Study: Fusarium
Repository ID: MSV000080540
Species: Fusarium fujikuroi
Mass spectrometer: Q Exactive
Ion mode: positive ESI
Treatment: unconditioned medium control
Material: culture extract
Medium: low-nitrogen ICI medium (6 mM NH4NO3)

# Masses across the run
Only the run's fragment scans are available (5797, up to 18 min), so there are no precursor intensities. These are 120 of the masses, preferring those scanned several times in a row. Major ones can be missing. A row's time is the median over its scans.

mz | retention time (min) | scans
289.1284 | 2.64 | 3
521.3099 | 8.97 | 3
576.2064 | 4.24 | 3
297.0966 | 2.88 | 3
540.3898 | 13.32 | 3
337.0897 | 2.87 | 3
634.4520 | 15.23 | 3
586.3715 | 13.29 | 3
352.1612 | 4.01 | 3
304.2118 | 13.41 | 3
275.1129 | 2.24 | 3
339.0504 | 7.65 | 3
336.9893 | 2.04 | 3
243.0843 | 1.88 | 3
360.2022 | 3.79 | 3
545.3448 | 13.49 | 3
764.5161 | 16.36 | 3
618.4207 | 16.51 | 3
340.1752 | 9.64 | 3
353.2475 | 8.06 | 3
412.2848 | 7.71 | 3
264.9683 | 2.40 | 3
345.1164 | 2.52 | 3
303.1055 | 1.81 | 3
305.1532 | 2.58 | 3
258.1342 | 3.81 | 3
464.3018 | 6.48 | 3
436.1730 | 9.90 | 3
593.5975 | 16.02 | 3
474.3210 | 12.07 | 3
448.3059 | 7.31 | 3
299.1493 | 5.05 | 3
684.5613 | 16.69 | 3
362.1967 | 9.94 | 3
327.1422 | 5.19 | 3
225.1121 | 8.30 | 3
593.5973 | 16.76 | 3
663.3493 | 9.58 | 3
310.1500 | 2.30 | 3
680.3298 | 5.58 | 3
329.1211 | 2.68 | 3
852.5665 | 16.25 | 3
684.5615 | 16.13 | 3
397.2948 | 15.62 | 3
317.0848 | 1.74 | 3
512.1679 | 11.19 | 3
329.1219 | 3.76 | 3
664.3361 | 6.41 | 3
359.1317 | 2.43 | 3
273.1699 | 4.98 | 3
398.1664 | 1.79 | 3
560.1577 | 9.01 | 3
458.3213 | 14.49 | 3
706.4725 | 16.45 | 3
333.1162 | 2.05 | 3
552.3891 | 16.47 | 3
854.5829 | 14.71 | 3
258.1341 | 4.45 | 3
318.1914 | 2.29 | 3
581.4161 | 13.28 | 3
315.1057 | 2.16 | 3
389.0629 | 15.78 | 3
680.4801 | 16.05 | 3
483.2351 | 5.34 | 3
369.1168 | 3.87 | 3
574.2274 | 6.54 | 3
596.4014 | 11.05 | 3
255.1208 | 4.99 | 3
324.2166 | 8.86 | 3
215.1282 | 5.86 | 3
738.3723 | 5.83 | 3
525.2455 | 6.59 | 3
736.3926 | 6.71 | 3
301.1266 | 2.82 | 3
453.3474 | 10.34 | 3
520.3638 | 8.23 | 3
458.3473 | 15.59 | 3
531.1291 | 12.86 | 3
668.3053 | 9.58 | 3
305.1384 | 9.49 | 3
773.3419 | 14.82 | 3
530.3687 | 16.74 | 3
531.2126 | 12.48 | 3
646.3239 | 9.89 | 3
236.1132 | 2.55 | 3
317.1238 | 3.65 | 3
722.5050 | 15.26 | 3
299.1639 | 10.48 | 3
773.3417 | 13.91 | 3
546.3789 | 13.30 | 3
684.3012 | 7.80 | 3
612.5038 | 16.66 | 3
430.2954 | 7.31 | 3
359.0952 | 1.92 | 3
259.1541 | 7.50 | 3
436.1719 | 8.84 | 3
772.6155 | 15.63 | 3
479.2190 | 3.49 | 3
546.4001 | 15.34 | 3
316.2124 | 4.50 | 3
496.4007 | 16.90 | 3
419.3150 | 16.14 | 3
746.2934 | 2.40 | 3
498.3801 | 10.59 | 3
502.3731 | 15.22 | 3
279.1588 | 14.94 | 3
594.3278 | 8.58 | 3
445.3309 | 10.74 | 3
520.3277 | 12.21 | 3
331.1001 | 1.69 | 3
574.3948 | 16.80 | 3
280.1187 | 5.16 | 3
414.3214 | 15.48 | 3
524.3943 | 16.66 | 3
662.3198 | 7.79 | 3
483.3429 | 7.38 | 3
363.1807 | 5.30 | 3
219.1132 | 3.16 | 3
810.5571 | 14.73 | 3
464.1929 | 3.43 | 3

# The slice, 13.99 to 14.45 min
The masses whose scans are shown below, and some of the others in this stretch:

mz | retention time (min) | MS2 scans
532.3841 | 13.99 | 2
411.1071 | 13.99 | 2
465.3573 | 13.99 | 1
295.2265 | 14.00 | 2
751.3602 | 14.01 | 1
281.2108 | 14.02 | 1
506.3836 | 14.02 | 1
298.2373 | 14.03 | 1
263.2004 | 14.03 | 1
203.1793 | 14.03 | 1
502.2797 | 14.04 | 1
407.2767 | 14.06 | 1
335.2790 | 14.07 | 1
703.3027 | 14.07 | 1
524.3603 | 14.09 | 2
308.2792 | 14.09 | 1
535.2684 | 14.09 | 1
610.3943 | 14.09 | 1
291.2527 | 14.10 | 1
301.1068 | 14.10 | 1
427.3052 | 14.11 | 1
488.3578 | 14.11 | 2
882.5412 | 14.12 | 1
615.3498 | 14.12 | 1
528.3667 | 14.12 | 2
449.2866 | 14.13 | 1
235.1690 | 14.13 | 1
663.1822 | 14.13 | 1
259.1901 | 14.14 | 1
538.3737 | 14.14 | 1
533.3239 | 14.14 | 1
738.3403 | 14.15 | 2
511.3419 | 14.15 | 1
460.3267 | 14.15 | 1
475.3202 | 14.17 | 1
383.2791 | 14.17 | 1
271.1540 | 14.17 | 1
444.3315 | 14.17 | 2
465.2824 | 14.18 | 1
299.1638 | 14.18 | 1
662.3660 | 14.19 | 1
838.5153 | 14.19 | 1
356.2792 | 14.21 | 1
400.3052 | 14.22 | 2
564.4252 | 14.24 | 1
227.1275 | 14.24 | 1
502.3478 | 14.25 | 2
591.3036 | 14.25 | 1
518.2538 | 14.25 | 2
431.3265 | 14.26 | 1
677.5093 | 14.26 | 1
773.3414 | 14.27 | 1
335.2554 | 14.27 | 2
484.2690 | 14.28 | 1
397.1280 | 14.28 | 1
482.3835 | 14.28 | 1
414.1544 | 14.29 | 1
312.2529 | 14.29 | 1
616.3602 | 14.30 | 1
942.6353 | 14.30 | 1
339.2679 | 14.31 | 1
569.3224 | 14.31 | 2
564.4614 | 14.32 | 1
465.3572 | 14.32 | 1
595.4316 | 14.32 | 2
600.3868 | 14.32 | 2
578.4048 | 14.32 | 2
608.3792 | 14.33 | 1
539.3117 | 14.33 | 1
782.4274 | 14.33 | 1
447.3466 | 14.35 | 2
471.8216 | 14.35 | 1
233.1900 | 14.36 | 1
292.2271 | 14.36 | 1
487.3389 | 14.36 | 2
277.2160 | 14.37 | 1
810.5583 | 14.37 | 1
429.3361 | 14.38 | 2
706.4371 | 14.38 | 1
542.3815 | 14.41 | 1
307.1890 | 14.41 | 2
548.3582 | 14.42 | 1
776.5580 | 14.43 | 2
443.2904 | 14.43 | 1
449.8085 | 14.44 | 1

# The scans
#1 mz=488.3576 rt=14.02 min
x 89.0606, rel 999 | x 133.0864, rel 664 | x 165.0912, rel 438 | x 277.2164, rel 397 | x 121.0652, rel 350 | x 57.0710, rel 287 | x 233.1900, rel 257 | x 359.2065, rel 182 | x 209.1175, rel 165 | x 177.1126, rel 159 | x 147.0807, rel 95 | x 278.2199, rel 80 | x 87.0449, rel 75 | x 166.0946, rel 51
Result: [M+NH4]+ of C26H46O7, probably CC(C)(C)CC(C)(C)c1ccc(OCCOCCOCCOCCOCCOCCO)cc1. Class: Benzene and substituted derivatives.
Chance of each structure for C26H46O7 [M+NH4]+: CC(C)(C)CC(C)(C)c1ccc(OCCOCCOCCOCCOCCOCCO)cc1 (77%); something else (23%)
Peak formulas, by exact mass: m/z 57.0710 C4H9+ from *C(C)(C)C; m/z 87.0449 C4H7O2+; m/z 121.0652 C8H9O+; m/z 147.0807 C10H11O+; m/z 165.0912 C10H13O2+; m/z 209.1175 C12H17O3+; m/z 233.1900 C16H25O+ from *CCOc1ccc(C(C)(C)CC(C)(C)C)cc1; m/z 359.2065 C18H31O7+ from *c1ccc(OCCOCCOCCOCCOCCOCCO)cc1

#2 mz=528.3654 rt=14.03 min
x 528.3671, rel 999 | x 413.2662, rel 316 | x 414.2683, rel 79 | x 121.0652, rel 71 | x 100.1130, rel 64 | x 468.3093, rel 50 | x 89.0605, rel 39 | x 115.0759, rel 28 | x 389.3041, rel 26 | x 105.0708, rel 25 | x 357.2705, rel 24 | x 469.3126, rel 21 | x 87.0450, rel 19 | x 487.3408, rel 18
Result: Ion formula probably C32H50NO5+. A better scan would help confirm this.

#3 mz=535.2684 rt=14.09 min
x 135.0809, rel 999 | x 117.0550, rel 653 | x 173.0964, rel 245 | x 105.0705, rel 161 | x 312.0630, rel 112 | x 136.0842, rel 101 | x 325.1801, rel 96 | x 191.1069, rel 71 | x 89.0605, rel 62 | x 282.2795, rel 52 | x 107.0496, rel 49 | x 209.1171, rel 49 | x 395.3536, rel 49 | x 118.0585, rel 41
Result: Small ions: 117.0550 C5H9O3+, 105.0705 C8H9+, 89.0605 C4H9O2+. No confident formula. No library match.

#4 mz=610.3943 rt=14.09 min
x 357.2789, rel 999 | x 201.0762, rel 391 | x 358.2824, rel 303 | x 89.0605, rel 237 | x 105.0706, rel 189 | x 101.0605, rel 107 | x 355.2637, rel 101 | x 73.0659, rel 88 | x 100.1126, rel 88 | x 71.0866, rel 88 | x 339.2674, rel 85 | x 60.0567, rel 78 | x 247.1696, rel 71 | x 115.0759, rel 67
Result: Ion formula probably C33H56NO9+.
Peak formulas, by exact mass: m/z 71.0866 C5H11+; m/z 73.0659 C4H9O+; m/z 101.0605 C5H9O2+; m/z 105.0706 C8H9+; m/z 115.0759 C6H11O2+; m/z 201.0762 C9H13O5+; m/z 247.1696 C16H23O2+; m/z 339.2674 C24H35O+; m/z 355.2637 C24H35O2+; m/z 357.2789 C24H37O2+

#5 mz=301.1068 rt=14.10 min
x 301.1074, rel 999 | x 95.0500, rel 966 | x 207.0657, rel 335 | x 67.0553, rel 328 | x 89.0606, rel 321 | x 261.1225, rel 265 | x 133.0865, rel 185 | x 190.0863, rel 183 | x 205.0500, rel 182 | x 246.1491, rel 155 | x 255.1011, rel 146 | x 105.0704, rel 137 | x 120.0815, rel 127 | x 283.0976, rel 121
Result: Formula only (level 4): C17H16O5, [M+H]+.
Peak formulas, by exact mass: m/z 67.0553 C5H7+; m/z 95.0500 C6H7O+; m/z 105.0704 C8H9+; m/z 205.0500 C11H9O4+ (loss of C6H8O); m/z 207.0657 C11H11O4+ (loss of C6H6O); m/z 255.1011 C16H15O3+ (loss of CH2O2); m/z 283.0976 C17H15O4+ (loss of H2O); m/z 301.1074 precursor

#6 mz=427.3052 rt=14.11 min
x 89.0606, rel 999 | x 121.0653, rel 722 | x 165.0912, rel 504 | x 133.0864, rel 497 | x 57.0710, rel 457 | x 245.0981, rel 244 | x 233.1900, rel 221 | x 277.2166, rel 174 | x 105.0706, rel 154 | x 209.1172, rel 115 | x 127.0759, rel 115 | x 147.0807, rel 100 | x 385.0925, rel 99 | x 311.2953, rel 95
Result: Ion C24H43O6+, likely [M+H]+ of C24H42O6; structure open.
Chance of each structure for C24H42O6 [M+H]+: CC(C)(C)CC(C)(C)c1ccc(OCCOCCOCCOCCOCCO)cc1 (43%); something else (57%)
Peak formulas, by exact mass: m/z 57.0710 C4H9+; m/z 105.0706 C8H9+; m/z 121.0653 C8H9O+; m/z 127.0759 C7H11O2+; m/z 147.0807 C10H11O+; m/z 165.0912 C10H13O2+; m/z 209.1172 C12H17O3+; m/z 233.1900 C16H25O+; m/z 277.2166 C18H29O2+; m/z 311.2953 C20H39O2+

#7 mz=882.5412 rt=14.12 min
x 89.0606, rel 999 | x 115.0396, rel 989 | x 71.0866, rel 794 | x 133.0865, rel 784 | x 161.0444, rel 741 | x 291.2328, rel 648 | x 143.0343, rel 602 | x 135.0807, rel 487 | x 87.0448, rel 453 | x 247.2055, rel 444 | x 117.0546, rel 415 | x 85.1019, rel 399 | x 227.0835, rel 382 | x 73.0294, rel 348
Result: Small ions: 133.0865 C6H13O3+, 117.0546 C5H9O3+, 115.0396 C5H7O3+, 89.0606 C4H9O2+, 87.0448 C4H7O2+, 85.1019 C6H13+, 73.0294 C3H5O2+, 71.0866 C5H11+. No confident formula. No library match.

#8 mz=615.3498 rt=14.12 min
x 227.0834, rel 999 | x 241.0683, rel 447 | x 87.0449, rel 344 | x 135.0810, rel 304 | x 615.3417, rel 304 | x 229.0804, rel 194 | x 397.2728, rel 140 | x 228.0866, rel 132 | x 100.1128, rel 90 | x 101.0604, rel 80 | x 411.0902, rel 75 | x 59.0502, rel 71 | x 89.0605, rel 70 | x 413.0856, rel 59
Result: Small ions: 101.0604 C5H9O2+, 100.1128 C6H14N+, 89.0605 C4H9O2+, 87.0449 C4H7O2+, 59.0502 C3H7O+. No confident formula. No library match.

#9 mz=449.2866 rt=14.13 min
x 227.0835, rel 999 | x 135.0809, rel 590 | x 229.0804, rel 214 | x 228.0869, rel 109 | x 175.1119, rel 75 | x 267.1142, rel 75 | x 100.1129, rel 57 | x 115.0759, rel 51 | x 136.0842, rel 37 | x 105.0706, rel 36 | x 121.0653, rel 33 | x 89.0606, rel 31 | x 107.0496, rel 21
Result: Comes out with scan 6, and the two masses fit one molecule, C24H42O6, as [M+H]+ there and [M+Na]+ here. [M+Na]+ of C24H42O6, probably CC(C)(C)CC(C)(C)c1ccc(OCCOCCOCCOCCOCCO)cc1. Class: Benzene and substituted derivatives. This ion alone may not settle the call.
Peak formulas, by exact mass: m/z 115.0759 C6H11O2+; m/z 135.0809 C9H11O+; m/z 175.1119 C12H15O+

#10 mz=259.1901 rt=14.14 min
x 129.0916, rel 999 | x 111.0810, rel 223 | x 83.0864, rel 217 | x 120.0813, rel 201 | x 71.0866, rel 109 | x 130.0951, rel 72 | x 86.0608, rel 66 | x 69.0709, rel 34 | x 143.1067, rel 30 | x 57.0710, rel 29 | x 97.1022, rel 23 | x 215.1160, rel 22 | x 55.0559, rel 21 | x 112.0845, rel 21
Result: Candidate ion formulas, none certain: C14H27O4+, score 0.72. The first would be C14H26O4 as [M+H]+. If C14H27O4+: assigned ions: 129.0916 C7H13O2+, 111.0810 C7H11O+, 83.0864 C6H11+, 71.0866 C5H11+. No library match.

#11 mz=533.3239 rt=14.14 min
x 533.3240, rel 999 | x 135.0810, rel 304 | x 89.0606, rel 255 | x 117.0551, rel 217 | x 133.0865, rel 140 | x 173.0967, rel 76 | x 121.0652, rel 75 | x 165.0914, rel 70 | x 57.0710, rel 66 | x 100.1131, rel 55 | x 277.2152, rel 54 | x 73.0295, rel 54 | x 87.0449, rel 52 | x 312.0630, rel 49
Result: Ion formula probably C29H45N2O7+. This ion alone may not settle the call.
Peak formulas, by exact mass: m/z 57.0710 C4H9+; m/z 73.0295 C3H5O2+; m/z 87.0449 C4H7O2+; m/z 100.1131 C6H14N+; m/z 117.0551 C5H9O3+; m/z 121.0652 C8H9O+; m/z 135.0810 C9H11O+; m/z 165.0914 C10H13O2+; m/z 173.0967 C12H13O+; m/z 533.3240 precursor

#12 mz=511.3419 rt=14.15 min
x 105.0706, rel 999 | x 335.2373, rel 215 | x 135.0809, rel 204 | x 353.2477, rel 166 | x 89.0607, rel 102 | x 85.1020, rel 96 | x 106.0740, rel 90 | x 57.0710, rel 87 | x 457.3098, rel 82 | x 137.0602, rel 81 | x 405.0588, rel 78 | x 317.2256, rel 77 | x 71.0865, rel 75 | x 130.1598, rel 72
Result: Ion C32H47O5+, likely [M+H]+ of C32H46O5; structure open. Class: Steroids and steroid derivatives.
Peak formulas, by exact mass: m/z 57.0710 C4H9+; m/z 71.0865 C5H11+; m/z 85.1020 C6H13+; m/z 105.0706 C8H9+; m/z 135.0809 C9H11O+; m/z 137.0602 C8H9O2+; m/z 317.2256 C24H29+; m/z 335.2373 C24H31O+; m/z 353.2477 C24H33O2+; m/z 457.3098 C32H41O2+ (loss of 3 H2O)

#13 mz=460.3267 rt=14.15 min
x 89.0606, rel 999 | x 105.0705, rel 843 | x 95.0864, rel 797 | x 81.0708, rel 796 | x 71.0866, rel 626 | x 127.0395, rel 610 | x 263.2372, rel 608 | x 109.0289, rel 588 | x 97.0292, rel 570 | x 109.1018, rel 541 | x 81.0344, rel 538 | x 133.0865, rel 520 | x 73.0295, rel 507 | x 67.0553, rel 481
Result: Ion formula C24H46NO7+; adduct and structure open.
Peak formulas, by exact mass: m/z 67.0553 C5H7+; m/z 71.0866 C5H11+; m/z 73.0295 C3H5O2+; m/z 81.0344 C5H5O+; m/z 81.0708 C6H9+; m/z 95.0864 C7H11+; m/z 97.0292 C5H5O2+; m/z 105.0705 C8H9+; m/z 109.0289 C6H5O2+; m/z 109.1018 C8H13+; m/z 127.0395 C6H7O3+; m/z 263.2372 C18H31O+

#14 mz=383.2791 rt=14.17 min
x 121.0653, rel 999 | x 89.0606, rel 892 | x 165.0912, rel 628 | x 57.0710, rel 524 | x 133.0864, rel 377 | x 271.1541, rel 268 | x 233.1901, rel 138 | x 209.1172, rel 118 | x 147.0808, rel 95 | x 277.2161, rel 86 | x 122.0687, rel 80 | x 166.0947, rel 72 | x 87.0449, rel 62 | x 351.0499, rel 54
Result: [M+H]+ of C22H38O5, probably Triton X-45(n=4), CC(C)(C)CC(C)(C)c1ccc(OCCOCCOCCOCCO)cc1. Class: Benzene and substituted derivatives.
Chance of each structure for C22H38O5 [M+H]+: Triton X-45(n=4), CC(C)(C)CC(C)(C)c1ccc(OCCOCCOCCOCCO)cc1 (76%); something else (24%)
Peak formulas, by exact mass: m/z 57.0710 C4H9+ from *C(C)(C)C; m/z 87.0449 C4H7O2+; m/z 121.0653 C8H9O+; m/z 147.0808 C10H11O+; m/z 165.0912 C10H13O2+; m/z 209.1172 C12H17O3+; m/z 233.1901 C16H25O+ from *CCOc1ccc(C(C)(C)CC(C)(C)C)cc1; m/z 271.1541 C14H23O5+ from *c1ccc(OCCOCCOCCOCCO)cc1; m/z 277.2161 C18H29O2+ from *CCOCCOc1ccc(C(C)(C)CC(C)(C)C)cc1

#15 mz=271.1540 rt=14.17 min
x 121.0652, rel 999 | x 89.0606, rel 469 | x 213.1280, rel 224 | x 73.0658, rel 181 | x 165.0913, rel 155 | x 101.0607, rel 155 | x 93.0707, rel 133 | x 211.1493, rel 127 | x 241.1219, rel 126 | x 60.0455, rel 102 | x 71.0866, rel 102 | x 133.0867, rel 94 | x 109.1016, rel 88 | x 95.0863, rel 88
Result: Ion formula probably C14H23O5+. Possibly formed in the source.
Peak formulas, by exact mass: m/z 71.0866 C5H11+; m/z 73.0658 C4H9O+; m/z 89.0606 C4H9O2+; m/z 93.0707 C7H9+; m/z 95.0863 C7H11+; m/z 101.0607 C5H9O2+; m/z 109.1016 C8H13+; m/z 121.0652 C8H9O+; m/z 133.0867 C6H13O3+; m/z 165.0913 C10H13O2+

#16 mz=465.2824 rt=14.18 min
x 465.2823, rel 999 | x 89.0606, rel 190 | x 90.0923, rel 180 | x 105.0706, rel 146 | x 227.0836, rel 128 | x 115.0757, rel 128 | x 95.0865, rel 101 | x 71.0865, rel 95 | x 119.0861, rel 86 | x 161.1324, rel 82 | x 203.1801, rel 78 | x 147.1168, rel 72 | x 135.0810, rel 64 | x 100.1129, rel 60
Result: Ion C24H42NaO7+, likely [M+Na]+ of C24H42O7; structure open. This ion alone may not settle the call.
Peak formulas, by exact mass: m/z 71.0865 C5H11+; m/z 95.0865 C7H11+; m/z 105.0706 C8H9+; m/z 115.0757 C6H11O2+; m/z 119.0861 C9H11+; m/z 135.0810 C9H11O+; m/z 147.1168 C11H15+; m/z 161.1324 C12H17+; m/z 203.1801 C15H23+; m/z 465.2823 precursor

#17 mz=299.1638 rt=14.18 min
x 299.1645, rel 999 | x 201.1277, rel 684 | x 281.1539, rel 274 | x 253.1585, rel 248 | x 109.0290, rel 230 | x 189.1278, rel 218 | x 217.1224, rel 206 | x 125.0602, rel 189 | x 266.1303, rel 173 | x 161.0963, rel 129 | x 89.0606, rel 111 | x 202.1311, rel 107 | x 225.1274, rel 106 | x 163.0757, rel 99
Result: Ion formula C19H23O3+; adduct and structure open.
Peak formulas, by exact mass: m/z 109.0290 C6H5O2+; m/z 125.0602 C7H9O2+; m/z 161.0963 C11H13O+; m/z 163.0757 C10H11O2+; m/z 189.1278 C13H17O+; m/z 201.1277 C14H17O+ (loss of C5H6O2); m/z 217.1224 C14H17O2+ (loss of C5H6O); m/z 225.1274 C16H17O+ (loss of C3H6O2); m/z 253.1585 C18H21O+ (loss of CH2O2); m/z 266.1303 C18H18O2+•; m/z 281.1539 C19H21O2+ (loss of H2O); m/z 299.1645 precursor

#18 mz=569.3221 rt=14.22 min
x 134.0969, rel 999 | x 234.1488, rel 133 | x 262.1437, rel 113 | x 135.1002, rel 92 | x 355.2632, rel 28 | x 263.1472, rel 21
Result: Ion formula C32H45N2O7+; adduct and structure open. This ion alone may not settle the call.
Peak formulas, by exact mass: m/z 134.0969 C9H12N+; m/z 234.1488 C14H20NO2+; m/z 262.1437 C15H20NO3+

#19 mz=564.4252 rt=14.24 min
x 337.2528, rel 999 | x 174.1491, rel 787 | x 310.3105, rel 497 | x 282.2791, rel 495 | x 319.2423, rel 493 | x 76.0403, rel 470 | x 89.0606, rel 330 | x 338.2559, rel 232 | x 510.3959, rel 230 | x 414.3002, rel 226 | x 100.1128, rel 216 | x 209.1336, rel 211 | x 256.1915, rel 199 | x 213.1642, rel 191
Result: Ion C33H58NO6+, likely [M+H]+ of C33H57NO6; structure open. Class: Steroids and steroid derivatives.
Peak formulas, by exact mass: m/z 76.0403 C2H6NO2+; m/z 100.1128 C6H14N+; m/z 174.1491 C9H20NO2+; m/z 209.1336 C16H17+; m/z 213.1642 C16H21+; m/z 256.1915 C14H26NO3+; m/z 282.2791 C18H36NO+; m/z 310.3105 C20H40NO+; m/z 510.3959 C33H52NO3+ (loss of 3 H2O)

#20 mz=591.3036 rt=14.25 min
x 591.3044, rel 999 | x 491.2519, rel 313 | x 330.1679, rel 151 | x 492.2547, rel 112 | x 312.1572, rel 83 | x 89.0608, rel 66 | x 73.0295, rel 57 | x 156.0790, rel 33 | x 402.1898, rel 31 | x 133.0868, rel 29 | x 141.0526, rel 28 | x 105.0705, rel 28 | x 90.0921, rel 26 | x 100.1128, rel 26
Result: Ion C32H44N2NaO7+, likely [M+Na]+ of C32H44N2O7; structure open.
Peak formulas, by exact mass: m/z 73.0295 C3H5O2+; m/z 90.0921 C4H12NO+; m/z 100.1128 C6H14N+; m/z 105.0705 C8H9+; m/z 141.0526 C5H10NaO3+; m/z 156.0790 C9H11NNa+; m/z 312.1572 C17H23NNaO3+; m/z 330.1679 C17H25NNaO4+; m/z 402.1898 C20H29NNaO6+; m/z 491.2519 C27H36N2NaO5+; m/z 591.3044 precursor

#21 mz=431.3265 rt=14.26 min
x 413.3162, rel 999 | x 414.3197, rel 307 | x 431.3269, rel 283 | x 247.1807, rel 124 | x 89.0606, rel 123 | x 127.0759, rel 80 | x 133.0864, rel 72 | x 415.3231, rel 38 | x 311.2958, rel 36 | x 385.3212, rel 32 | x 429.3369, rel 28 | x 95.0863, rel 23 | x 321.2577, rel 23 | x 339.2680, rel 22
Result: Mass differences fit H2O to 413.3162. Small ions: 89.0606 C4H9O2+. No confident formula. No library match.

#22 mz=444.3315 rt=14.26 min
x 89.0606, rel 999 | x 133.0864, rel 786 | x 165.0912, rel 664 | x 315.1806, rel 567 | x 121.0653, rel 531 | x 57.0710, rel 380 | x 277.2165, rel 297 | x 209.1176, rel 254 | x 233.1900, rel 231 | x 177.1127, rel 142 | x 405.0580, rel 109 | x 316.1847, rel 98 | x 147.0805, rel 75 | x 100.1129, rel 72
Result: Elutes with scan 9, and the two masses fit one molecule, C24H42O6, as [M+Na]+ there and [M+NH4]+ here. [M+NH4]+ of C24H42O6, probably CC(C)(C)CC(C)(C)c1ccc(OCCOCCOCCOCCOCCO)cc1. Class: Benzene and substituted derivatives.
Chance of each structure for C24H42O6 [M+NH4]+: CC(C)(C)CC(C)(C)c1ccc(OCCOCCOCCOCCOCCO)cc1 (75%); something else (25%)
Peak formulas, by exact mass: m/z 57.0710 C4H9+ from *C(C)(C)C; m/z 121.0653 C8H9O+; m/z 147.0805 C10H11O+; m/z 165.0912 C10H13O2+; m/z 209.1176 C12H17O3+; m/z 233.1900 C16H25O+ from *CCOc1ccc(C(C)(C)CC(C)(C)C)cc1; m/z 315.1806 C16H27O6+ from *c1ccc(OCCOCCOCCOCCOCCO)cc1

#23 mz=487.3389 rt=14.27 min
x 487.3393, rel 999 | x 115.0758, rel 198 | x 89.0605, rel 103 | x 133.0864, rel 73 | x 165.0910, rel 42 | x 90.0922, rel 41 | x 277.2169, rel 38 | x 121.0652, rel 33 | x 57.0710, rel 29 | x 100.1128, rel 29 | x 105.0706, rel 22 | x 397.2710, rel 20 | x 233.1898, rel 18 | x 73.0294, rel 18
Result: [M+Na]+ of C28H48O5; probably CCC(O)COC(=O)CCC(C)C1CCC2C3CCC4CC(O)CCC4(C)C3CC(O)C12C or a near isomer. Class: Steroids and steroid derivatives. This ion alone may not settle the call.
Peak formulas, by exact mass: m/z 57.0710 C4H9+; m/z 73.0294 C3H5O2+; m/z 105.0706 C8H9+; m/z 115.0758 C6H11O2+; m/z 121.0652 C8H9O+; m/z 165.0910 C10H13O2+; m/z 277.2169 C18H29O2+; m/z 397.2710 C24H38NaO3+ (loss of C4H10O2); m/z 487.3393 precursor

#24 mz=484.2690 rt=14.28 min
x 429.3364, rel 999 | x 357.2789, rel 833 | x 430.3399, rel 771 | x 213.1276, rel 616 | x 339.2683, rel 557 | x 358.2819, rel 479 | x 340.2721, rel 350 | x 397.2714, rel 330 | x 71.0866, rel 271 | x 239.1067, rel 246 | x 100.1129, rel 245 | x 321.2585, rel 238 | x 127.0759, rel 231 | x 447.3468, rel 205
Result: Ion formula probably C28H38NO6+.

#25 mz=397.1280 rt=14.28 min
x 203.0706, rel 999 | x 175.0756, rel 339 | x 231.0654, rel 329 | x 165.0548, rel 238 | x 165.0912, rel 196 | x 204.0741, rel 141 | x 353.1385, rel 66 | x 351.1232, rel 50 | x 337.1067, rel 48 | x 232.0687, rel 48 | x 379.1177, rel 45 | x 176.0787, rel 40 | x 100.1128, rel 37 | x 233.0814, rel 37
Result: Ion formula C22H21O7+; adduct and structure open.
Peak formulas, by exact mass: m/z 165.0548 C9H9O3+; m/z 165.0912 C10H13O2+; m/z 175.0756 C11H11O2+; m/z 203.0706 C12H11O3+; m/z 231.0654 C13H11O4+; m/z 337.1067 C20H17O5+ (loss of C2H4O2); m/z 351.1232 C21H19O5+ (loss of CH2O2); m/z 353.1385 C21H21O5+ (loss of CO2); m/z 379.1177 C22H19O6+ (loss of H2O)

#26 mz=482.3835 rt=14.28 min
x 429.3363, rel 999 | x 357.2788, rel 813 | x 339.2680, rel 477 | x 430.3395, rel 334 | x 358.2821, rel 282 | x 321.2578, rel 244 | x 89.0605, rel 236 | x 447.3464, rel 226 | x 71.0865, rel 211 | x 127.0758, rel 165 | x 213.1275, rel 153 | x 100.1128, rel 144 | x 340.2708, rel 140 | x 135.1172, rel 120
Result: Appears at about the same time as scan 23, and the two masses fit one molecule, C28H48O5, as [M+Na]+ there and [M+NH4]+ here. The ion is then C28H52NO5+.
Chance of each structure for C28H48O5 [M+NH4]+: CCC(CO)OC(=O)CCC(C)C1CCC2C3CCC4CC(O)CCC4(C)C3CC(O)C12C (7%); CC(O)C(C)OC(=O)CCC(C)C1CCC2C3CCC4CC(O)CCC4(C)C3CC(O)C12C (6%); CCC(O)COC(=O)CCC(C)C1CCC2C3CCC4CC(O)CCC4(C)C3CC(O)C12C (6%); something else (81%)
Peak formulas, by exact mass: m/z 71.0865 C5H11+; m/z 127.0758 C7H11O2+; m/z 135.1172 C10H15+; m/z 213.1275 C15H17O+; m/z 429.3363 C28H45O3+ (loss of 2 H2O + NH3); m/z 447.3464 C28H47O4+ (loss of H2O + NH3)

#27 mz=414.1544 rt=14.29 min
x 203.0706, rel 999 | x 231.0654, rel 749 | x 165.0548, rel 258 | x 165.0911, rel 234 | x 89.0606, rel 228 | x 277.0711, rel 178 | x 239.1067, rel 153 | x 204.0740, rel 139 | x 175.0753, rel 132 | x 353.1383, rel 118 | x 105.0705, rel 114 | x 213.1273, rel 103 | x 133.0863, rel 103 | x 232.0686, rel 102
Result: Ion C22H24NO7+, likely [M+NH4]+ of C22H20O7; structure open.
Peak formulas, by exact mass: m/z 89.0606 C4H9O2+; m/z 105.0705 C8H9+; m/z 133.0863 C6H13O3+; m/z 165.0548 C9H9O3+; m/z 165.0911 C10H13O2+; m/z 175.0753 C11H11O2+; m/z 203.0706 C12H11O3+; m/z 213.1273 C15H17O+; m/z 231.0654 C13H11O4+; m/z 239.1067 C16H15O2+; m/z 277.0711 C14H13O6+; m/z 353.1383 C21H21O5+ (loss of CH3NO2)

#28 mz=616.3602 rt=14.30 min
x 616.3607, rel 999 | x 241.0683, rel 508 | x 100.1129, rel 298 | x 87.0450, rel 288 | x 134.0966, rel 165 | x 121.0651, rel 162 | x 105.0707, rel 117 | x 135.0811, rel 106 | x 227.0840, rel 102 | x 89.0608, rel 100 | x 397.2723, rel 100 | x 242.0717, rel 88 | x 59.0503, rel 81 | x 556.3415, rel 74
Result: Ion C33H55KNO7+, likely [M+K]+ of C33H55NO7; structure open. This ion alone may not settle the call.
Peak formulas, by exact mass: m/z 59.0503 C3H7O+; m/z 87.0450 C4H7O2+; m/z 100.1129 C6H14N+; m/z 105.0707 C8H9+; m/z 121.0651 C8H9O+; m/z 134.0966 C9H12N+; m/z 135.0811 C9H11O+; m/z 227.0840 C13H16KO+; m/z 397.2723 C21H42KO4+; m/z 556.3415 C31H51KNO5+ (loss of C2H4O2); m/z 616.3607 precursor

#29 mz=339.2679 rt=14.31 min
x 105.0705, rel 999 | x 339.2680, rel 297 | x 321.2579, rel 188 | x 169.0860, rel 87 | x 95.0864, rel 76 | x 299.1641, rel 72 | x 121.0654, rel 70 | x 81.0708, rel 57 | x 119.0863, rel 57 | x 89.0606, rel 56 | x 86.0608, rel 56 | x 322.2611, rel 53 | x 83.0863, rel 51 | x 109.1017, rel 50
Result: Ion formula probably C24H35O+.
Peak formulas, by exact mass: m/z 81.0708 C6H9+; m/z 83.0863 C6H11+; m/z 95.0864 C7H11+; m/z 105.0705 C8H9+; m/z 109.1017 C8H13+; m/z 119.0863 C9H11+; m/z 121.0654 C8H9O+; m/z 321.2579 C24H33+ (loss of H2O); m/z 339.2680 precursor

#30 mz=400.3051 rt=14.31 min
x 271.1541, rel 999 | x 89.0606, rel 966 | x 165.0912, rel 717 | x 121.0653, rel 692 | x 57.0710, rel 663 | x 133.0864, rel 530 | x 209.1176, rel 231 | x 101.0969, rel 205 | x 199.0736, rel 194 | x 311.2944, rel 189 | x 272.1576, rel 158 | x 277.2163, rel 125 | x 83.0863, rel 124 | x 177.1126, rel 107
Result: Comes out with scan 14, and the two masses fit one molecule, C22H38O5, as [M+H]+ there and [M+NH4]+ here. So this ion is probably C22H42NO5+.
Peak formulas, by exact mass: m/z 57.0710 C4H9+; m/z 83.0863 C6H11+; m/z 101.0969 C6H13O+; m/z 121.0653 C8H9O+; m/z 165.0912 C10H13O2+; m/z 209.1176 C12H17O3+; m/z 271.1541 C14H23O5+; m/z 311.2944 C20H39O2+ (loss of C2H3NO3)

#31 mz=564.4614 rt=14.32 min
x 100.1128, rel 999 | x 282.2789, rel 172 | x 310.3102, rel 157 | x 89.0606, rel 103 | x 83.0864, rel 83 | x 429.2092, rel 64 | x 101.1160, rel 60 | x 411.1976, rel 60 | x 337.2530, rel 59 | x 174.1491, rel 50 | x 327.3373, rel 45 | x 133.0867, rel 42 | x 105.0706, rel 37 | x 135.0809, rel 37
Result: Small ions: 100.1128 C6H14N+, 89.0606 C4H9O2+, 83.0864 C6H11+. No confident formula. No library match.

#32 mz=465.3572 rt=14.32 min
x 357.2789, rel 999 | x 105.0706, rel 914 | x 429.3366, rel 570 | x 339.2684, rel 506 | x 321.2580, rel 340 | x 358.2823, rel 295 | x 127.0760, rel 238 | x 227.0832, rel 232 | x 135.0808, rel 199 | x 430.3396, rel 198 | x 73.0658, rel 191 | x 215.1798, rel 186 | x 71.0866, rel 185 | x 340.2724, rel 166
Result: Appears at about the same time as scan 23, and together they fit one molecule, C28H48O5, as [M+Na]+ there and [M+H]+ here. That would make the ion C28H49O5+.
Peak formulas, by exact mass: m/z 71.0866 C5H11+; m/z 73.0658 C4H9O+; m/z 105.0706 C8H9+; m/z 127.0760 C7H11O2+; m/z 135.0808 C9H11O+; m/z 215.1798 C16H23+; m/z 429.3366 C28H45O3+ (loss of 2 H2O)

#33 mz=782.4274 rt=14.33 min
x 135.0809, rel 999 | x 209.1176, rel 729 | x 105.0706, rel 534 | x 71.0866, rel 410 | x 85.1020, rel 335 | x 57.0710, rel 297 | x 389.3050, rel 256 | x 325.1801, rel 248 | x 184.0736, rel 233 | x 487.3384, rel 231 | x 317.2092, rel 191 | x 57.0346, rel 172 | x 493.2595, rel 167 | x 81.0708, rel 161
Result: Small ions: 105.0706 C8H9+, 85.1020 C6H13+, 81.0708 C6H9+, 71.0866 C5H11+, 57.0710 C4H9+, 57.0346 C3H5O+. No confident formula. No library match.

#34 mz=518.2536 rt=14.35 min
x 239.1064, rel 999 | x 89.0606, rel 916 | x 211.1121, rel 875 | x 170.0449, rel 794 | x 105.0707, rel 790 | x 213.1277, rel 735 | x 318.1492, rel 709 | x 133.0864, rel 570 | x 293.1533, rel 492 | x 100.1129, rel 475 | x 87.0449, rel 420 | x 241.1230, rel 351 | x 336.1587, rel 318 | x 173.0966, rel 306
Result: Small ions: 105.0707 C8H9+, 100.1129 C6H14N+, 89.0606 C4H9O2+, 87.0449 C4H7O2+. No confident formula. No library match.

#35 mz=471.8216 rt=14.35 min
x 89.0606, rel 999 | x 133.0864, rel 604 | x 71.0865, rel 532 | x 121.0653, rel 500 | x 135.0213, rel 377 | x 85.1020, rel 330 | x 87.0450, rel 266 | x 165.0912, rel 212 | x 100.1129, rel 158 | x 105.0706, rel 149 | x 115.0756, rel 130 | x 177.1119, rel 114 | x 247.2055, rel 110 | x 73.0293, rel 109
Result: Small ions: 105.0706 C8H9+, 100.1129 C6H14N+, 89.0606 C4H9O2+, 87.0450 C4H7O2+, 85.1020 C6H13+, 73.0293 C3H5O2+, 71.0865 C5H11+. No confident formula. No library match.

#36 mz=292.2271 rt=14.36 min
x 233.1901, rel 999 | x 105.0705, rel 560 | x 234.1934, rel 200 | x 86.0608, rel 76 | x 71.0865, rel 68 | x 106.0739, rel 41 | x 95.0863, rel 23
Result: Ion formula C18H30NO2+; adduct and structure open.
Peak formulas, by exact mass: m/z 71.0865 C5H11+; m/z 86.0608 C4H8NO+; m/z 105.0705 C8H9+; m/z 233.1901 C16H25O+ (loss of C2H5NO)

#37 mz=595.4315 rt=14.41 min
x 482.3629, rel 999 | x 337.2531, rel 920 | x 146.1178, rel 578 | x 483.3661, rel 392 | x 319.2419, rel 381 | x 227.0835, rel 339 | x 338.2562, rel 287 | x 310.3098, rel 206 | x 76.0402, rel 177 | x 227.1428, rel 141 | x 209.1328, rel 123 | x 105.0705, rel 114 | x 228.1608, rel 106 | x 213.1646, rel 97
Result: Appears at about the same time as scan 28, and the two masses fit one molecule, C33H55NO7, as [M+K]+ there and [M+NH4]+ here. That would make the ion C33H59N2O7+.
Peak formulas, by exact mass: m/z 76.0402 C2H6NO2+; m/z 105.0705 C8H9+; m/z 146.1178 C7H16NO2+; m/z 209.1328 C16H17+; m/z 213.1646 C16H21+; m/z 227.0835 C13H11N2O2+; m/z 227.1428 C16H19O+; m/z 228.1608 C12H22NO3+; m/z 310.3098 C20H40NO+; m/z 319.2419 C24H31+; m/z 482.3629 C31H48NO3+

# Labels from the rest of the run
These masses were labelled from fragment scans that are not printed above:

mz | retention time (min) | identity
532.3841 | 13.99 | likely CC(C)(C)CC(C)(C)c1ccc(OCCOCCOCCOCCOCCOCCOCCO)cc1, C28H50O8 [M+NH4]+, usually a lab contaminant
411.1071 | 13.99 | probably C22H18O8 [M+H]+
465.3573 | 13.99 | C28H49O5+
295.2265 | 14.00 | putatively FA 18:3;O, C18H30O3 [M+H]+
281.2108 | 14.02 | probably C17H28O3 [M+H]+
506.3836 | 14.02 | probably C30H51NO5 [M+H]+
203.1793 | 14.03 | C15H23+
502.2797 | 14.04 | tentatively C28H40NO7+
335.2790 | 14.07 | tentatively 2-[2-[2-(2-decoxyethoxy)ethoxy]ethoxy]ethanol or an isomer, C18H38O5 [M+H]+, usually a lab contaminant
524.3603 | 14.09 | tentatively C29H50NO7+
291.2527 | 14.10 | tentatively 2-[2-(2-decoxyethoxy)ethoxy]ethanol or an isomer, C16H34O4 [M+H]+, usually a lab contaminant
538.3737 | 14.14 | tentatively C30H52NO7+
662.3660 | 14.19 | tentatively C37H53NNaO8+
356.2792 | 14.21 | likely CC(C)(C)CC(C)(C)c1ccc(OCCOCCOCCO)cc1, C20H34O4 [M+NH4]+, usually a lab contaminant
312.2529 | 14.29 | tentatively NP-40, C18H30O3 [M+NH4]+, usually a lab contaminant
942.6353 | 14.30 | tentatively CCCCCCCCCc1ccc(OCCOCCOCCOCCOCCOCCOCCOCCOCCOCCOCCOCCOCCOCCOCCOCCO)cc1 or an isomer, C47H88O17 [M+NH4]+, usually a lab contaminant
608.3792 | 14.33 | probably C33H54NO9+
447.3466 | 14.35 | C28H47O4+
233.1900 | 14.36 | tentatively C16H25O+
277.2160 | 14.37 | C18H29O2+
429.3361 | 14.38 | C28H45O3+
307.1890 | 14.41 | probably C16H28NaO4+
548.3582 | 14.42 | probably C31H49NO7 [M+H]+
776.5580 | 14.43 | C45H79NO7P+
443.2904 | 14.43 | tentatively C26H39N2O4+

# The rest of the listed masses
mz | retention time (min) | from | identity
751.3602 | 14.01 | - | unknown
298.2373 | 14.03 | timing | probably [M+NH4]+ of the molecule that gives 281.2108 (C17H28O3)
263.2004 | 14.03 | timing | probably [M+H-H2O]+ of the molecule that gives 281.2108 (C17H28O3)
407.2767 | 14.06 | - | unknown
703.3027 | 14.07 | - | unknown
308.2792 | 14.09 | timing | probably [M+NH4]+ of the molecule that gives 291.2527 (tentatively 2-[2-(2-decoxyethoxy)ethoxy]ethanol or an isomer), usually a lab contaminant
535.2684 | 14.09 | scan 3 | unknown
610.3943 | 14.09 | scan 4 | tentatively C33H56NO9+
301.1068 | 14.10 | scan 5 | probably C17H16O5 [M+H]+
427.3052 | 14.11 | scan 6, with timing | probably [M+H]+ of the molecule that gives 444.3315 (likely CC(C)(C)CC(C)(C)c1ccc(OCCOCCOCCOCCOCCO)cc1), usually a lab contaminant
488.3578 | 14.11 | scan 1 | likely CC(C)(C)CC(C)(C)c1ccc(OCCOCCOCCOCCOCCOCCO)cc1, C26H46O7 [M+NH4]+, usually a lab contaminant
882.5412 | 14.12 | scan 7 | unknown
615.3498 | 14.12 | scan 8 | unknown
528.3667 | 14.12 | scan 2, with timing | probably [M+NH4]+ of the molecule that gives 511.3419 (C32H46O5)
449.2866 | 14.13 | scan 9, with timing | probably [M+Na]+ of the molecule that gives 444.3315 (likely CC(C)(C)CC(C)(C)c1ccc(OCCOCCOCCOCCOCCO)cc1), usually a lab contaminant
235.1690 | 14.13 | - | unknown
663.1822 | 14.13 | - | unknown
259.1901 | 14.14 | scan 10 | unknown
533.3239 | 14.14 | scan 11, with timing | tentatively C29H45N2O7+, though it may just be [M+Na]+ of the molecule that gives 511.3419 (C32H46O5)
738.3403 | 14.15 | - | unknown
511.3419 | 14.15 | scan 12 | probably C32H46O5 [M+H]+
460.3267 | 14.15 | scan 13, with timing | probably [M+NH4]+ of the molecule that gives 465.2824 (C24H42O7)
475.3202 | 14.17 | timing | probably [M+H-2H2O]+ of the molecule that gives 511.3419 (C32H46O5)
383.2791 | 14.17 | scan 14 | likely Triton X-45(n=4), C22H38O5 [M+H]+, usually a lab contaminant
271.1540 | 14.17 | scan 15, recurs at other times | tentatively C14H23O5+ (perhaps background, or a peak's tail)
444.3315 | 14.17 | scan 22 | likely CC(C)(C)CC(C)(C)c1ccc(OCCOCCOCCOCCOCCO)cc1, C24H42O6 [M+NH4]+, usually a lab contaminant
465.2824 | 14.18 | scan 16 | probably C24H42O7 [M+Na]+
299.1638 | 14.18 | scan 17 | C19H23O3+
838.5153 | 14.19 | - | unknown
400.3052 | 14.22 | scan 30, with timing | probably [M+NH4]+ of the molecule that gives 383.2791 (likely Triton X-45(n=4)), usually a lab contaminant
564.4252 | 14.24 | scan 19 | probably C33H57NO6 [M+H]+
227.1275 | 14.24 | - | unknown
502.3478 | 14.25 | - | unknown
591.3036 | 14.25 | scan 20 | probably C32H44N2O7 [M+Na]+
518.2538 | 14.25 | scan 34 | unknown
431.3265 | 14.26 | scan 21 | unknown
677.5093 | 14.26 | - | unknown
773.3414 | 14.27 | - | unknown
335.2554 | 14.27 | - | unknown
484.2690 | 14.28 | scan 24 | tentatively C28H38NO6+
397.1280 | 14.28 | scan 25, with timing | probably [M+H]+ of the molecule that gives 414.1544 (C22H20O7)
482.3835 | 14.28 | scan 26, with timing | probably [M+NH4]+ of the molecule that gives 487.3389 (C28H48O5)
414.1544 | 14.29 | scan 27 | probably C22H20O7 [M+NH4]+
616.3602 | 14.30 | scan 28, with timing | probably [M+K]+ of the molecule that gives 595.4316 (C33H55NO7)
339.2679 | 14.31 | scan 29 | tentatively C24H35O+
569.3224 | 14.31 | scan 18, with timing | probably [M+H]+ of the molecule that gives 591.3036 (C32H44N2O7)
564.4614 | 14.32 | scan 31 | unknown
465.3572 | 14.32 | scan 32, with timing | probably [M+H]+ of the molecule that gives 487.3389 (C28H48O5)
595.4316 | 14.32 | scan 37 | probably C33H55NO7 [M+NH4]+
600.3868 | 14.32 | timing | probably [M+Na]+ of the molecule that gives 595.4316 (C33H55NO7)
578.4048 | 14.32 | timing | probably [M+H]+ of the molecule that gives 595.4316 (C33H55NO7)
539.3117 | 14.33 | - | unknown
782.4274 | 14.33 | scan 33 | unknown
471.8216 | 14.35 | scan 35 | unknown
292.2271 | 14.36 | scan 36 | C18H30NO2+
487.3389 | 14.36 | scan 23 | likely CCC(O)COC(=O)CCC(C)C1CCC2C3CCC4CC(O)CCC4(C)C3CC(O)C12C or an isomer, C28H48O5 [M+Na]+
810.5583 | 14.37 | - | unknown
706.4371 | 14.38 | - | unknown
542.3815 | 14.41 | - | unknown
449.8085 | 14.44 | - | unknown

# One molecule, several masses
- At 14.02 min, 3 masses probably come from one molecule, C17H28O3: 281.2108 [M+H]+, 298.2373 [M+NH4]+ and 263.2004 [M+H-H2O]+.
- At 14.10 min, 2 masses probably come from one molecule, tentatively 2-[2-(2-decoxyethoxy)ethoxy]ethanol or an isomer (C16H34O4), usually a lab contaminant: 291.2527 [M+H]+ and 308.2792 [M+NH4]+.
- At 14.15 min, 3 masses probably come from one molecule, C32H46O5: 511.3419 [M+H]+, 528.3667 [M+NH4]+ and 475.3202 [M+H-2H2O]+.
- At 14.17 min, 2 masses probably come from one molecule, likely Triton X-45(n=4) (C22H38O5), usually a lab contaminant: 383.2791 [M+H]+ and 400.3052 [M+NH4]+.
- At 14.17 min, 3 masses probably come from one molecule, likely CC(C)(C)CC(C)(C)c1ccc(OCCOCCOCCOCCOCCO)cc1 (C24H42O6), usually a lab contaminant: 444.3315 [M+NH4]+, 427.3052 [M+H]+ and 449.2866 [M+Na]+.
- At 14.18 min, 2 masses probably come from one molecule, C24H42O7: 465.2824 [M+Na]+ and 460.3267 [M+NH4]+.
- At 14.25 min, 2 masses probably come from one molecule, C32H44N2O7: 591.3036 [M+Na]+ and 569.3224 [M+H]+.
- At 14.29 min, 2 masses probably come from one molecule, C22H20O7: 414.1544 [M+NH4]+ and 397.1280 [M+H]+.
- At 14.32 min, 4 masses probably come from one molecule, C33H55NO7: 595.4316 [M+NH4]+, 578.4048 [M+H]+, 600.3868 [M+Na]+ and 616.3602 [M+K]+.
- At 14.36 min, 3 masses probably come from one molecule, likely CCC(O)COC(=O)CCC(C)C1CCC2C3CCC4CC(O)CCC4(C)C3CC(O)C12C or an isomer (C28H48O5): 487.3389 [M+Na]+, 465.3572 [M+H]+ and 482.3835 [M+NH4]+.